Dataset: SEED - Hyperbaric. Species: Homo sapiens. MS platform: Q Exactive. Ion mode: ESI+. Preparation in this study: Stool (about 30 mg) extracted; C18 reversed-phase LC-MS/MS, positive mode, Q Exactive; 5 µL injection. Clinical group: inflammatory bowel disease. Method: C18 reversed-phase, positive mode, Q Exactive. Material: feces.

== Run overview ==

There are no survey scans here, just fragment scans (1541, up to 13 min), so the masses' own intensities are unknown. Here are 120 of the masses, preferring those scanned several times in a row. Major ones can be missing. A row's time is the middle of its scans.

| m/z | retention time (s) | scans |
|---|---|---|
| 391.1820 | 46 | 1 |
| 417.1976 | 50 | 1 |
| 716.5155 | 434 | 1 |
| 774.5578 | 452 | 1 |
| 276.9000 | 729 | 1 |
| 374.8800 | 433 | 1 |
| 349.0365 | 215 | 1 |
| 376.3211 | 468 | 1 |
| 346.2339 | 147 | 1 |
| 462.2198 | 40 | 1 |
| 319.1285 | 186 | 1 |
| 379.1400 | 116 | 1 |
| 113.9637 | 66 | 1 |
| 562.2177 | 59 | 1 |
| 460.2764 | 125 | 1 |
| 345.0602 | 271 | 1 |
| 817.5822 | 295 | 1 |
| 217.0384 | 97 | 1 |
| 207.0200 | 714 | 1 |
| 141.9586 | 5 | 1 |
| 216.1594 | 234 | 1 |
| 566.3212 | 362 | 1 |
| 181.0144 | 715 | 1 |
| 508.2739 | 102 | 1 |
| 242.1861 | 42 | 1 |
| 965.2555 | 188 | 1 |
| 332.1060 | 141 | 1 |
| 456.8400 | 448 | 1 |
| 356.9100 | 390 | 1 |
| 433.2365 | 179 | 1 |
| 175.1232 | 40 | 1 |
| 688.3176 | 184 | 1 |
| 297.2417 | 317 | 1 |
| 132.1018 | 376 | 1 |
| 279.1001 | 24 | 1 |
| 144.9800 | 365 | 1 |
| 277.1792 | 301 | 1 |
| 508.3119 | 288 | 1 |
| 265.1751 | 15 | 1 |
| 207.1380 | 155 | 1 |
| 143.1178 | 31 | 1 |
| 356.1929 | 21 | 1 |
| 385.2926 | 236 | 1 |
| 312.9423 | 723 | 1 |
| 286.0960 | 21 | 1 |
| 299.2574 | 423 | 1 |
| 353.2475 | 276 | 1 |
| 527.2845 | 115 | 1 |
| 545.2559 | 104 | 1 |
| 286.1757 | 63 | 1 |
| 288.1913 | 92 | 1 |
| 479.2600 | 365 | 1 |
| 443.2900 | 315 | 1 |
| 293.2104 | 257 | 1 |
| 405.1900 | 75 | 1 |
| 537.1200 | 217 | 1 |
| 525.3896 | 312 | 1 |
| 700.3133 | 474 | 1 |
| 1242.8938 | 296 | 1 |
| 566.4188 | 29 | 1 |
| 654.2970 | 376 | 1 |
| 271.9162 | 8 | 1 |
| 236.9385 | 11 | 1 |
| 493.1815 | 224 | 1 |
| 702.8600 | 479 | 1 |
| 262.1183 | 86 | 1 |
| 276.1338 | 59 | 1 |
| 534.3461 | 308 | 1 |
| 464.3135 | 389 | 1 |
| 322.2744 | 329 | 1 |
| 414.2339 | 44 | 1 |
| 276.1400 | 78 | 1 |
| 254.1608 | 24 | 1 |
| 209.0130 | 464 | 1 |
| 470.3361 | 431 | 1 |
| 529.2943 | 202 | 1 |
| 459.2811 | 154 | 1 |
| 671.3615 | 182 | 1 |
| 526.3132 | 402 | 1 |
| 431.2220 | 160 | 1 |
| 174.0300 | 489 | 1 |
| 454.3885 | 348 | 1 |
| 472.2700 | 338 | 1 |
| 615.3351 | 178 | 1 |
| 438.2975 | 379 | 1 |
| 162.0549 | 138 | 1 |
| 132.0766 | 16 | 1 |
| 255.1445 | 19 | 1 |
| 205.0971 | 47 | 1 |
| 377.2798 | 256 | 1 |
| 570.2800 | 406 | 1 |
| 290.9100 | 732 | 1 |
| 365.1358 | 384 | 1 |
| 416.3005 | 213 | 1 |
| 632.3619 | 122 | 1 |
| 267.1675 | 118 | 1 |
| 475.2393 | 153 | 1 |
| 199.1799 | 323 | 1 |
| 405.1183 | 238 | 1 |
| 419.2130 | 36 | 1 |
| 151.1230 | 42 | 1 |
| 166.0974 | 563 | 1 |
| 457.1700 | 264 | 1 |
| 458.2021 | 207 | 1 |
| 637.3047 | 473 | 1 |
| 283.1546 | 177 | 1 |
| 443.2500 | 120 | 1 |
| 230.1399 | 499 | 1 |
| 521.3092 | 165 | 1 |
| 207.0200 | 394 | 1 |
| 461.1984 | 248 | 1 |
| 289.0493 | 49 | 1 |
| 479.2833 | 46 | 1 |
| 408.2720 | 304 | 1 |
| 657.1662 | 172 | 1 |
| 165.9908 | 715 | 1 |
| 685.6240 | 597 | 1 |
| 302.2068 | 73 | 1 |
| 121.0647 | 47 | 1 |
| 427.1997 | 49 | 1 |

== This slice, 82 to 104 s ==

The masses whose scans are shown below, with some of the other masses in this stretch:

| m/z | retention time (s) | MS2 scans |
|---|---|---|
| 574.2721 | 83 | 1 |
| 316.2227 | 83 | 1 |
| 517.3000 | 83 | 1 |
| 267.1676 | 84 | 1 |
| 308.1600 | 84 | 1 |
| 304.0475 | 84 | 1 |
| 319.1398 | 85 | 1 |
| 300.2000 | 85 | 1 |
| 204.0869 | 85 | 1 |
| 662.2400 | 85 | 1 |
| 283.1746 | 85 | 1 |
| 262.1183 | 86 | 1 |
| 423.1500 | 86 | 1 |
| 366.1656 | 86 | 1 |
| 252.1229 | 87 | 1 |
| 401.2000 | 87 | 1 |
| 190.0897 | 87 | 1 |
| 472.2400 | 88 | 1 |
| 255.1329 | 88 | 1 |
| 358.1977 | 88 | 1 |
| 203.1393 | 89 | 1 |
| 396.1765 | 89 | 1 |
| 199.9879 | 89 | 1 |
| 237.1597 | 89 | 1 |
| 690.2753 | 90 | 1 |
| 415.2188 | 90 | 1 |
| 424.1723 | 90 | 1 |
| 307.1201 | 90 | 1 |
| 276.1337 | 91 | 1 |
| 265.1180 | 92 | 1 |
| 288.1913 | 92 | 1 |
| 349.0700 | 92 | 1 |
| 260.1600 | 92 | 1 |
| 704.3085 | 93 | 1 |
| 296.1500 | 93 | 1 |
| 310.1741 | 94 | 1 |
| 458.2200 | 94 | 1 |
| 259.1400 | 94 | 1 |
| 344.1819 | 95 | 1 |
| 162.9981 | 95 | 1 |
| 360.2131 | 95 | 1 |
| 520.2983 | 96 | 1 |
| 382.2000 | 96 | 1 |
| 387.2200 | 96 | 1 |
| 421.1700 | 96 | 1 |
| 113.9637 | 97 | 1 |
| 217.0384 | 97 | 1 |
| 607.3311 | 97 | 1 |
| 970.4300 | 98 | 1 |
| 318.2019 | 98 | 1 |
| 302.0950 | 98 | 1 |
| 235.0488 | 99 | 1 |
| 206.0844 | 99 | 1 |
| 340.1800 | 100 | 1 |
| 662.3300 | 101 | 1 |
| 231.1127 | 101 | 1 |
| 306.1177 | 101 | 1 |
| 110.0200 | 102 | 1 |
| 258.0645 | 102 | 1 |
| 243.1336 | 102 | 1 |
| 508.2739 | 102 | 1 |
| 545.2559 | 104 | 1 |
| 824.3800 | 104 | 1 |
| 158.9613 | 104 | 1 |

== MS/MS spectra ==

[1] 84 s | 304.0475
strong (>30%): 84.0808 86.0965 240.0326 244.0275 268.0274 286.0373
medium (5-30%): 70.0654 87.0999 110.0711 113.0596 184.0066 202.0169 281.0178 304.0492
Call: Neutral losses: H2O to 286.0373, 2 H2O to 268.0274, C2H4O2 to 244.0275, CH2O2 + H2O to 240.0326. Formula candidates: C11H14NO7S+, score 0.86. If right, neutral C11H13NO7S, [M+H]+. Assuming C11H14NO7S+: assigned product ions: 286.0373 C11H12NO6S+, 268.0274 C11H10NO5S+, 244.0275 C9H10NO5S+, 240.0326 C10H10NO4S+, 202.0169 C7H8NO4S+, 184.0066 C7H6NO3S+, 113.0596 C6H9O2+, 84.0808 C5H10N+, 70.0654 C4H8N+. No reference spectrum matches.

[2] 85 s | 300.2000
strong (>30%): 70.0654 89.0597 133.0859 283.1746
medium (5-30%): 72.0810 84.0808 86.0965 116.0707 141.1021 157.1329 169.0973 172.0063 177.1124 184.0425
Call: Ion formula probably C12H30NO7+. This scan alone may not settle the call.
Peaks: 89.0597 = C4H9O2+ | 133.0859 = C6H13O3+ | 283.1746 = C12H27O7+ (loss of NH3)

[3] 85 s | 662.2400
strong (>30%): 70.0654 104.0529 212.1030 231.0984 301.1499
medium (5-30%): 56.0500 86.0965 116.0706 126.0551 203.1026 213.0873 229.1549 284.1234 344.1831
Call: Fragments with one fitting formula: 126.0551 C6H8NO2+, 116.0706 C5H10NO2+, 86.0965 C5H12N+, 70.0654 C4H8N+, 56.0500 C3H6N+. No formula scored well. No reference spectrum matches.

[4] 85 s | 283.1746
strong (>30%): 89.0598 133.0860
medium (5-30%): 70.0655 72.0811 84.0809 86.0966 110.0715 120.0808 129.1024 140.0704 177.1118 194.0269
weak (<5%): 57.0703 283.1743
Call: Fragments with one fitting formula: 140.0704 C7H10NO2+, 133.0860 C6H13O3+, 129.1024 C6H13N2O+, 120.0808 C8H10N+, 89.0598 C4H9O2+, 86.0966 C5H12N+, 84.0809 C5H10N+, 72.0811 C4H10N+, 70.0655 C4H8N+. No formula scored well. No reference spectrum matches.

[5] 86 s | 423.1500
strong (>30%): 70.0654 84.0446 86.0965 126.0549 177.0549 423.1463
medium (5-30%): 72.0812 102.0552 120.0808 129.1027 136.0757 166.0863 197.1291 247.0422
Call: Fragments with one fitting formula: 136.0757 C8H10NO+, 129.1027 C6H13N2O+, 126.0549 C6H8NO2+, 120.0808 C8H10N+, 102.0552 C4H8NO2+, 86.0965 C5H12N+, 84.0446 C4H6NO+, 72.0812 C4H10N+, 70.0654 C4H8N+. Formula candidates: C18H23N4O8+, score 0.18; C17H20N8NaO4+, score 0.08. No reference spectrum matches.

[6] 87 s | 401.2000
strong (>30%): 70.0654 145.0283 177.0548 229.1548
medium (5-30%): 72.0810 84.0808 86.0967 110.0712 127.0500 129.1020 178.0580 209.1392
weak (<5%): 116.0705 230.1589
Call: Fragments with one fitting formula: 129.1020 C6H13N2O+, 127.0500 C5H7N2O2+, 110.0712 C5H8N3+, 86.0967 C5H12N+, 84.0808 C5H10N+, 72.0810 C4H10N+, 70.0654 C4H8N+. No formula scored well. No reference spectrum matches.

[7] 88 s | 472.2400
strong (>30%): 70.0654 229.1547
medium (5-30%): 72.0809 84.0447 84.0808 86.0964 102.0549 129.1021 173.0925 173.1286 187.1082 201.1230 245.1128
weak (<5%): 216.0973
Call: The ion is C20H34N5O8+.
Peaks: 70.0654 = C4H8N+ | 72.0809 = C4H10N+ | 84.0447 = C4H6NO+ | 84.0808 = C5H10N+ | 86.0964 = C5H12N+ | 102.0549 = C4H8NO2+ | 129.1021 = C6H13N2O+ | 173.0925 = C7H13N2O3+ | 173.1286 = C8H17N2O2+ | 187.1082 = C8H15N2O3+ | 201.1230 = C9H17N2O3+ | 216.0973 = C8H14N3O4+ | 229.1547 = C11H21N2O3+ | 245.1128 = C10H17N2O5+

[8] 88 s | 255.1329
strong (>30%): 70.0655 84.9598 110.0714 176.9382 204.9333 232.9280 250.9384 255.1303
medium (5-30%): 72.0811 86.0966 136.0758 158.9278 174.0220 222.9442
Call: Fragments with one fitting formula: 136.0758 C8H10NO+, 110.0714 C5H8N3+, 86.0966 C5H12N+, 72.0811 C4H10N+, 70.0655 C4H8N+. No formula scored well. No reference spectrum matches.

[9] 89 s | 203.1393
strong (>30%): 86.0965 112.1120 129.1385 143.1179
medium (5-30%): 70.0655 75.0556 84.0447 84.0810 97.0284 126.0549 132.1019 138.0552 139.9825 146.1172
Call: C9H19N2O3+; most likely C9H18N2O3 as [M+H]+. No structure assigned.
Ranked candidates for C9H18N2O3 [M+H]+: methyl (2S,3S)-2-[(2-aminoacetyl)amino]-3-methylpentanoate, CCC(C)C(NC(=O)CN)C(=O)OC 0.11 | something else 0.89
Peaks: 70.0655 = C4H8N+ | 75.0556 = C2H7N2O+ | 84.0447 = C4H6NO+ | 84.0810 = C5H10N+ | 86.0965 = C5H12N+ | 97.0284 = C5H5O2+ | 112.1120 = C7H14N+ (loss of C2H5NO3) | 126.0549 = C6H8NO2+ | 129.1385 = C7H17N2+ (loss of C2H2O3) | 132.1019 = C6H14NO2+ (loss of C3H5NO) | 143.1179 = C7H15N2O+ (loss of C2H4O2) | 146.1172 = C7H16NO2+ (loss of C2H3NO)

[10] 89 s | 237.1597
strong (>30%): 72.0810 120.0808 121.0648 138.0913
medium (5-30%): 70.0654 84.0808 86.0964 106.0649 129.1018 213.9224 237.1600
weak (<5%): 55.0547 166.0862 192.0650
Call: C13H21N2O2+; most likely C13H20N2O2 as [M+H]+. No structure assigned.
Ranked candidates for C13H20N2O2 [M+H]+: 2-amino-N-[2-(4-hydroxyphenyl)ethyl]-3-methylbutanamide, CC(C)C(N)C(=O)NCCc1ccc(O)cc1 (in silico) 0.20 | something else 0.80
Peaks: 70.0654 = C4H8N+ | 72.0810 = C4H10N+ | 84.0808 = C5H10N+ | 86.0964 = C5H12N+ | 106.0649 = C7H8N+ | 120.0808 = C8H10N+ | 121.0648 = C8H9O+ | 129.1018 = C6H13N2O+ | 138.0913 = C8H12NO+ (loss of C5H9NO) | 237.1600 = C13H21N2O2+ (precursor)

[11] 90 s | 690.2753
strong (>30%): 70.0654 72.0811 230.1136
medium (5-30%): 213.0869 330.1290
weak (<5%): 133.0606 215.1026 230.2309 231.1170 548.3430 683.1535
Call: The ion is C27H44N7O12S+.
Peaks: 70.0654 = C4H8N+ | 72.0811 = C4H10N+ | 133.0606 = C4H9N2O3+ | 213.0869 = C9H13N2O4+ | 215.1026 = C9H15N2O4+ | 230.1136 = C9H16N3O4+

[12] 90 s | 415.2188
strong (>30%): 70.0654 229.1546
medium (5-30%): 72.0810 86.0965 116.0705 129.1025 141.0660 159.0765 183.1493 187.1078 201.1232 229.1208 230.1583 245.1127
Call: C18H31N4O7+; most likely C18H30N4O7 as [M+H]+. No structure assigned.
Peaks: 70.0654 = C4H8N+ | 72.0810 = C4H10N+ | 86.0965 = C5H12N+ | 116.0705 = C5H10NO2+ | 129.1025 = C6H13N2O+ | 141.0660 = C6H9N2O2+ | 159.0765 = C6H11N2O3+ | 183.1493 = C10H19N2O+ | 187.1078 = C8H15N2O3+ | 201.1232 = C9H17N2O3+ | 229.1546 = C11H21N2O3+ | 245.1127 = C10H17N2O5+

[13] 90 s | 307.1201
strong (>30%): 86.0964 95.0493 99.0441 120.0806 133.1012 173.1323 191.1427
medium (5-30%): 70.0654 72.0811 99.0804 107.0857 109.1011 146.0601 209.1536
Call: Fragments with one fitting formula: 173.1323 C13H17+, 133.1012 C10H13+, 120.0806 C8H10N+, 109.1011 C8H13+, 107.0857 C8H11+, 99.0804 C6H11O+, 99.0441 C5H7O2+, 95.0493 C6H7O+, 86.0964 C5H12N+, 72.0811 C4H10N+, 70.0654 C4H8N+. Formula candidates: C16H20ClN2O2+, score 0.38. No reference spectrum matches.

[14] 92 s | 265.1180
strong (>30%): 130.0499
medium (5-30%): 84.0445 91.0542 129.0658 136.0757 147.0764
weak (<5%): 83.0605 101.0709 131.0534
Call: C13H16N2O4, seen as [M+H]+. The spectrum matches Phenylacetylglutamine, NC(=O)CCC(NC(=O)Cc1ccccc1)C(=O)O (MSI level 2).
Peaks: 83.0605 = C4H7N2+ | 84.0445 = C4H6NO+ | 91.0542 = C7H7+ benzyl/tropylium | 101.0709 = C4H9N2O+ | 129.0658 = C5H9N2O2+ | 130.0499 = C5H8NO3+ | 136.0757 = C8H10NO+ | 147.0764 = C5H11N2O3+

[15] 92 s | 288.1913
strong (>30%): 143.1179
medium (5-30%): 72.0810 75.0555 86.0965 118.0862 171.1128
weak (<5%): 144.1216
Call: C13H26N3O4+; most likely C13H25N3O4 as [M+H]+. No structure assigned.
Ranked candidates for C13H25N3O4 [M+H]+: Gly-Ile-Val, CCC(C)C(NC(=O)CN)C(=O)NC(C(=O)O)C(C)C 0.23 | Gly-Leu-Val, CC(C)CC(NC(=O)CN)C(=O)NC(C(=O)O)C(C)C 0.07 | something else 0.70
Peaks: 72.0810 = C4H10N+ | 75.0555 = C2H7N2O+ | 86.0965 = C5H12N+ | 118.0862 = C5H12NO2+ | 143.1179 = C7H15N2O+ | 171.1128 = C8H15N2O2+

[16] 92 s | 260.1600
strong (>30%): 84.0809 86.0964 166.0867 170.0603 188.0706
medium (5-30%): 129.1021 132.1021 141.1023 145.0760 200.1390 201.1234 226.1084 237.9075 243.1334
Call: Ion formula probably C11H22N3O4+.
Peaks: 84.0809 = C5H10N+ | 86.0964 = C5H12N+ | 129.1021 = C6H13N2O+ | 132.1021 = C6H14NO2+ | 141.1023 = C7H13N2O+ | 145.0760 = C9H9N2+ | 166.0867 = C9H12NO2+ | 200.1390 = C9H18N3O2+ (loss of C2H4O2) | 201.1234 = C9H17N2O3+ (loss of C2H5NO) | 243.1334 = C11H19N2O4+ (loss of NH3)

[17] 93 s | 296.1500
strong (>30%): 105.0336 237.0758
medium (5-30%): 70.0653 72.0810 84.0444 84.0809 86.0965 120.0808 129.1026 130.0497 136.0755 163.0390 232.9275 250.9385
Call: Neutral losses: C3H9N to 237.0758. Fragments with one fitting formula: 136.0755 C8H10NO+, 130.0497 C5H8NO3+, 129.1026 C6H13N2O+, 120.0808 C8H10N+, 86.0965 C5H12N+, 84.0809 C5H10N+, 84.0444 C4H6NO+, 72.0810 C4H10N+, 70.0653 C4H8N+. Formula candidates: C15H22NO5+, score 0.10. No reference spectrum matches.

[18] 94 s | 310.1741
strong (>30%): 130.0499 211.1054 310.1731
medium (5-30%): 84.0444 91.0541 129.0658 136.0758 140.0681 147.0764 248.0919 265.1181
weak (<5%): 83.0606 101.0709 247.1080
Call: Appears at about the same time as scan 15, and the two masses fit one molecule, C13H25N3O4, as [M+H]+ there and [M+Na]+ here. The ion is then C13H25N3NaO4+.
Peaks: 84.0444 = C4H6NO+ | 91.0541 = C7H7+ | 129.0658 = C5H9N2O2+ | 130.0499 = C5H8NO3+ | 136.0758 = C8H10NO+ | 140.0681 = C5H11NNaO2+ | 147.0764 = C5H11N2O3+ | 211.1054 = C8H16N2NaO3+ (loss of C5H9NO) | 310.1731 = C13H25N3NaO4+ (precursor)

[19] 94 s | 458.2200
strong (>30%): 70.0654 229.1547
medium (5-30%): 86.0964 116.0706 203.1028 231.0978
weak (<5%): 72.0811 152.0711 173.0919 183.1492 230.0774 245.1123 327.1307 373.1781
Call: Fragments with one fitting formula: 116.0706 C5H10NO2+, 86.0964 C5H12N+, 70.0654 C4H8N+. No formula scored well. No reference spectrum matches.

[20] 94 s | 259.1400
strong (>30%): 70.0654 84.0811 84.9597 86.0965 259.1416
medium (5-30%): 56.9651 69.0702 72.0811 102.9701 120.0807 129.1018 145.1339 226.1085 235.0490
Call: Fragments with one fitting formula: 145.1339 C7H17N2O+, 120.0807 C8H10N+, 86.0965 C5H12N+, 84.0811 C5H10N+, 72.0811 C4H10N+, 70.0654 C4H8N+. No formula scored well. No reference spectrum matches.

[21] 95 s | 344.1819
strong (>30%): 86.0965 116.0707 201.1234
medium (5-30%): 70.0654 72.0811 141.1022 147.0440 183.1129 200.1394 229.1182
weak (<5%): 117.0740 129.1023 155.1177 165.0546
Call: The ion is C15H26N3O6+. Likely class: Carboxylic acids and derivatives.
Peaks: 70.0654 = C4H8N+ | 72.0811 = C4H10N+ | 86.0965 = C5H12N+ | 116.0707 = C5H10NO2+ | 141.1022 = C7H13N2O+ | 147.0440 = C9H7O2+ | 155.1177 = C8H15N2O+ | 183.1129 = C9H15N2O2+ | 200.1394 = C9H18N3O2+ | 201.1234 = C9H17N2O3+ | 229.1182 = C10H17N2O4+

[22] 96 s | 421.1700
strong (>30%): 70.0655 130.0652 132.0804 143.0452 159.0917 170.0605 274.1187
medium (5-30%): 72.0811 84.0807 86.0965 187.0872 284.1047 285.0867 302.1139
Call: Tentatively CC(O)C(NC(=O)C(CC(=O)O)NC(=O)C(N)Cc1c[nH]c2ccccc12)C(=O)O or a related isomer (C19H24N4O7, [M+H]+). Likely class: Polypeptides.
Peaks: 70.0655 = C4H8N+ | 72.0811 = C4H10N+ | 84.0807 = C5H10N+ | 86.0965 = C5H12N+ | 130.0652 = C9H8N+ | 132.0804 = C9H10N+ | 143.0452 = C5H7N2O3+ | 159.0917 = C10H11N2+ | 170.0605 = C11H8NO+ | 187.0872 = C11H11N2O+ | 274.1187 = C14H16N3O3+ | 285.0867 = C15H13N2O4+ | 302.1139 = C15H16N3O4+

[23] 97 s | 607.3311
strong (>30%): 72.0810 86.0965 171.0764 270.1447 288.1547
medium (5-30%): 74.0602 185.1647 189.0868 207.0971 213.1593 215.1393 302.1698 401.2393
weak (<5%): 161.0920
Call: C25H47N6O11+; most likely C25H46N6O11 as [M+H]+. No structure assigned.
Peaks: 72.0810 = C4H10N+ | 74.0602 = C3H8NO+ | 86.0965 = C5H12N+ | 161.0920 = C6H13N2O3+ | 171.0764 = C7H11N2O3+ | 185.1647 = C10H21N2O+ | 189.0868 = C7H13N2O4+ | 207.0971 = C7H15N2O5+ | 213.1593 = C11H21N2O2+ | 215.1393 = C10H19N2O3+ | 270.1447 = C12H20N3O4+ | 288.1547 = C12H22N3O5+ | 302.1698 = C11H22N6O4+•

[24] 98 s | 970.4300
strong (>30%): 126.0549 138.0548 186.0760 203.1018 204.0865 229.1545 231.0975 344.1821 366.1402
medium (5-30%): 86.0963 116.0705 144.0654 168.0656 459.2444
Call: Fragments with one fitting formula: 168.0656 C8H10NO3+, 144.0654 C6H10NO3+, 138.0548 C7H8NO2+, 126.0549 C6H8NO2+, 116.0705 C5H10NO2+, 86.0963 C5H12N+. No formula scored well. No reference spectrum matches.

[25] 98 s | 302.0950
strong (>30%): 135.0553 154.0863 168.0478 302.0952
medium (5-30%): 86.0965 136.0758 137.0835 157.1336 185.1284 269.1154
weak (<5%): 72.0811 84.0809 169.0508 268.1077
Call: Tentatively Cc1c[nH]c(CSc2nc3ccc(O)cc3[nH]2)c(C)c1=O (C15H15N3O2S, [M+H]+). Likely class: Benzimidazoles.
Ranked candidates for C15H15N3O2S [M+H]+: Cc1c[nH]c(CSc2nc3ccc(O)cc3[nH]2)c(C)c1=O 0.56 | COc1ccnc(CSc2nc3c(O)cccc3[nH]2)c1C (in silico) 0.04 | something else 0.40
Peaks: 72.0811 = C4H10N+ | 135.0553 = C7H7N2O+ | 136.0758 = C8H10NO+ | 137.0835 = C8H11NO+• | 154.0863 = C8H12NO2+ | 168.0478 = C8H10NOS+ | 269.1154 = C15H15N3O2+• | 302.0952 = C15H16N3O2S+ (precursor)

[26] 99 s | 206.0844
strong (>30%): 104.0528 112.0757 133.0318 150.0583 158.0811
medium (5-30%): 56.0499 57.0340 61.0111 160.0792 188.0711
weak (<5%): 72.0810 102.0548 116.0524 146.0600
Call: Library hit: CCC(=O)NC(CCSC)C(=O)O; C8H15NO3S; [M+H]+.
Peaks: 56.0499 = C3H6N+ | 57.0340 = C3H5O+ | 61.0111 = C2H5S+ | 102.0548 = C4H8NO2+ | 104.0528 = C4H10NS+ | 112.0757 = C6H10NO+ (loss of C2H6O2S) | 133.0318 = C5H9O2S+ (loss of C3H7NO) | 150.0583 = C5H12NO2S+ (loss of C3H4O) | 158.0811 = C7H12NO3+ (loss of CH4S) | 160.0792 = C7H14NOS+ (loss of CH2O2)

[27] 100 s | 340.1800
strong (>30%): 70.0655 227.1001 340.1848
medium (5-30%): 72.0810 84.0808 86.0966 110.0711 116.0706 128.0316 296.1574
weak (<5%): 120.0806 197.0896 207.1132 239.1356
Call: Fragments with one fitting formula: 120.0806 C8H10N+, 116.0706 C5H10NO2+, 110.0711 C5H8N3+, 86.0966 C5H12N+, 84.0808 C5H10N+, 72.0810 C4H10N+, 70.0655 C4H8N+. No formula scored well. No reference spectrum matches.

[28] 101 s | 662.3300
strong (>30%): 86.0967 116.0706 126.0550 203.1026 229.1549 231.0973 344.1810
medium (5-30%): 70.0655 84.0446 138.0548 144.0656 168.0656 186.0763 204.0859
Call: Fragments with one fitting formula: 168.0656 C8H10NO3+, 144.0656 C6H10NO3+, 138.0548 C7H8NO2+, 126.0550 C6H8NO2+, 116.0706 C5H10NO2+, 86.0967 C5H12N+, 84.0446 C4H6NO+, 70.0655 C4H8N+. No formula scored well. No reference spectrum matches.

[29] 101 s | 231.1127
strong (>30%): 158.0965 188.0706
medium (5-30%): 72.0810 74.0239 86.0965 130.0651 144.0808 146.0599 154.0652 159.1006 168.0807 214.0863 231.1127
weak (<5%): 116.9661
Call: Neutral formula C13H14N2O2 ([M+H]+); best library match Tetrahydroharman-3-carboxylic acid, SMILES CC1NC(C(=O)O)Cc2c1[nH]c1ccccc21. (Alkaloids and derivatives / Harmala alkaloids).
Peaks: 74.0239 = C2H4NO2+ | 130.0651 = C9H8N+ indolylmethyl (quinolinium) | 144.0808 = C10H10N+ (loss of C3H5NO2) | 146.0599 = C9H8NO+ (loss of C4H7NO) | 154.0652 = C11H8N+ (loss of C2H7NO2) | 158.0965 = C11H12N+ (loss of C2H3NO2) | 168.0807 = C12H10N+ (loss of CH5NO2) | 188.0706 = C11H10NO2+ (loss of C2H5N) | 214.0863 = C13H12NO2+ (loss of NH3) | 231.1127 = C13H15N2O2+ (precursor)

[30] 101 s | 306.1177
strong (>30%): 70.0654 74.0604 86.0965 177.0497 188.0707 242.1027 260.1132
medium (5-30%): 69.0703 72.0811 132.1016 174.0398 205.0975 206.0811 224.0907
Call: C12H20NO8+; most likely C12H19NO8 as [M+H]+. No structure assigned.
Ranked candidates for C12H19NO8 [M+H]+: CCC(C)C(NC(=O)CC(O)(CC(=O)O)C(=O)O)C(=O)O (in silico) 0.09 | CCC(C)C(NC(=O)C(O)(CC(=O)O)CC(=O)O)C(=O)O (in silico) 0.06 | something else 0.85
Peaks: 69.0703 = C5H9+ | 70.0654 = C4H8N+ | 72.0811 = C4H10N+ | 74.0604 = C3H8NO+ | 86.0965 = C5H12N+ | 132.1016 = C6H14NO2+ | 174.0398 = C6H8NO5+ | 188.0707 = C11H10NO2+ | 206.0811 = C11H12NO3+ | 242.1027 = C11H16NO5+ (loss of CH2O2 + H2O) | 260.1132 = C11H18NO6+ (loss of CH2O2)

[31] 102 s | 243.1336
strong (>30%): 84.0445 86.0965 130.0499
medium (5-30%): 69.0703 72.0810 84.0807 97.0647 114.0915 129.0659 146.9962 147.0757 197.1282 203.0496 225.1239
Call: C11H19N2O4+; most likely C11H18N2O4 as [M+H]+. No structure assigned. Likely class: Carboxylic acids and derivatives.
Peaks: 69.0703 = C5H9+ | 72.0810 = C4H10N+ | 84.0445 = C4H6NO+ | 84.0807 = C5H10N+ | 86.0965 = C5H12N+ | 97.0647 = C6H9O+ | 114.0915 = C6H12NO+ | 129.0659 = C5H9N2O2+ | 130.0499 = C5H8NO3+ | 147.0757 = C5H11N2O3+ (loss of C6H8O) | 197.1282 = C10H17N2O2+ (loss of CH2O2) | 225.1239 = C11H17N2O3+ (loss of H2O)

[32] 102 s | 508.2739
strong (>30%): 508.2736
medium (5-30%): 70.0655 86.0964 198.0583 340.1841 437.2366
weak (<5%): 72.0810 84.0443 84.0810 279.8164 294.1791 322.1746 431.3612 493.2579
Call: C22H39N5NaO7+; most likely C22H39N5O7 as [M+Na]+. No structure assigned. This ion alone may not settle the call.
Peaks: 70.0655 = C4H8N+ | 72.0810 = C4H10N+ | 84.0443 = C4H6NO+ | 84.0810 = C5H10N+ | 86.0964 = C5H12N+ | 294.1791 = C13H25N3NaO3+ | 322.1746 = C14H25N3NaO4+ | 437.2366 = C19H34N4NaO6+ (loss of C3H5NO) | 508.2736 = C22H39N5NaO7+ (precursor)

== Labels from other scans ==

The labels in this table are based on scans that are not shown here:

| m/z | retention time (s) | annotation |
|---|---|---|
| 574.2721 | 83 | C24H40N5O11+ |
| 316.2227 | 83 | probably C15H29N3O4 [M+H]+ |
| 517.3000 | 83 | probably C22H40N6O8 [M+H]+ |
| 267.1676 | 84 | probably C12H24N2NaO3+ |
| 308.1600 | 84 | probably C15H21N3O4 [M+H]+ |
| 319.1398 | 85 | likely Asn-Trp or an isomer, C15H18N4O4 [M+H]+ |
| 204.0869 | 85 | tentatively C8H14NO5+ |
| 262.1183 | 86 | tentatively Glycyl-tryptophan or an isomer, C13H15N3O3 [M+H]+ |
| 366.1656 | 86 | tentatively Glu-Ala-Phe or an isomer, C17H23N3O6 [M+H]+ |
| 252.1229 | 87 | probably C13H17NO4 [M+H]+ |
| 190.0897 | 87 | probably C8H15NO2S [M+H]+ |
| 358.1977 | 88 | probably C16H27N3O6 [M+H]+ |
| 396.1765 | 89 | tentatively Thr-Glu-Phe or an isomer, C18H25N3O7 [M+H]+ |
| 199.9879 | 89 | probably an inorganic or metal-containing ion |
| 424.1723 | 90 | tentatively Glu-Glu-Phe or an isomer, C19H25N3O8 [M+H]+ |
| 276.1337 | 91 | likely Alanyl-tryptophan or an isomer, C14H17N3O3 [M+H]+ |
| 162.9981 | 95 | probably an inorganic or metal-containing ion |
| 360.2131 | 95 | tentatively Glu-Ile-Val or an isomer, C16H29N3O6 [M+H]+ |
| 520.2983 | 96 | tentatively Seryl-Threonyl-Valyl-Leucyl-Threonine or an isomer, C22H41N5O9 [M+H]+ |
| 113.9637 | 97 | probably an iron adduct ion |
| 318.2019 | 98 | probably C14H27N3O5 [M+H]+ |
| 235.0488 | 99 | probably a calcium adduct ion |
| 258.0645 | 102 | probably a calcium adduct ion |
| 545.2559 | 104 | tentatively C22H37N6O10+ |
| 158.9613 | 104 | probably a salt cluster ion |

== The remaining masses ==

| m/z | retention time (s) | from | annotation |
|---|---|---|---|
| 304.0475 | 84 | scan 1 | not assigned |
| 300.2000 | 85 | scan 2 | tentatively C12H30NO7+ |
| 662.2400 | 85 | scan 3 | not assigned |
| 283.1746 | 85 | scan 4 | not assigned |
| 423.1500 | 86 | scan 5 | not assigned |
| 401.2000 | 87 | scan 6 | not assigned |
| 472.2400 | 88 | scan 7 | C20H34N5O8+ |
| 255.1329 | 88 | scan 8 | not assigned |
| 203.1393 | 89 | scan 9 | probably C9H18N2O3 [M+H]+ |
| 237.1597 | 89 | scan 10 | probably C13H20N2O2 [M+H]+ |
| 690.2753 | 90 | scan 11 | C27H44N7O12S+ |
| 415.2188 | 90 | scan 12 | probably C18H30N4O7 [M+H]+ |
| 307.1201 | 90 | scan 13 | not assigned |
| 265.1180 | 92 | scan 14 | putatively Phenylacetylglutamine, C13H16N2O4 [M+H]+ |
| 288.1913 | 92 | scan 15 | probably C13H25N3O4 [M+H]+ |
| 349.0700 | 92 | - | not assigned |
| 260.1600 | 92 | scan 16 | tentatively C11H22N3O4+ |
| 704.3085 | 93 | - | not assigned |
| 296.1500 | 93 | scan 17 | not assigned |
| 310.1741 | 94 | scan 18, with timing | probably [M+Na]+ of the molecule that gives 288.1913 (C13H25N3O4) |
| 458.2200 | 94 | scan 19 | not assigned |
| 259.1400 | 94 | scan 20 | not assigned |
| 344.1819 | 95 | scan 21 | C15H26N3O6+ |
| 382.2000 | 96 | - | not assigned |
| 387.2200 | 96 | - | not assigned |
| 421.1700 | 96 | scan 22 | tentatively CC(O)C(NC(=O)C(CC(=O)O)NC(=O)C(N)Cc1c[nH]c2ccccc12)C(=O)O or an isomer, C19H24N4O7 [M+H]+ |
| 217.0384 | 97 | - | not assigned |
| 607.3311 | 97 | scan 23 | probably C25H46N6O11 [M+H]+ |
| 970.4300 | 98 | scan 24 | not assigned |
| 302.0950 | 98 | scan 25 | tentatively Cc1c[nH]c(CSc2nc3ccc(O)cc3[nH]2)c(C)c1=O, C15H15N3O2S [M+H]+ |
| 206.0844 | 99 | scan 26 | putatively CCC(=O)NC(CCSC)C(=O)O, C8H15NO3S [M+H]+ |
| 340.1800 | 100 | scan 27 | not assigned |
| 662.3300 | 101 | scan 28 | not assigned |
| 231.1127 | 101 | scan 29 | putatively Tetrahydroharman-3-carboxylic acid, C13H14N2O2 [M+H]+ |
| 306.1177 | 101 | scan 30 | probably C12H19NO8 [M+H]+ |
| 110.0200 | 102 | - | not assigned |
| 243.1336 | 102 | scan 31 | probably C11H18N2O4 [M+H]+ |
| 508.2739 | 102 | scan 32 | probably C22H39N5O7 [M+Na]+ |
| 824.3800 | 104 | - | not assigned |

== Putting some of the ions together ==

- At 92 s, 2 masses probably come from one molecule, C13H25N3O4: 288.1913 [M+H]+ and 310.1741 [M+Na]+.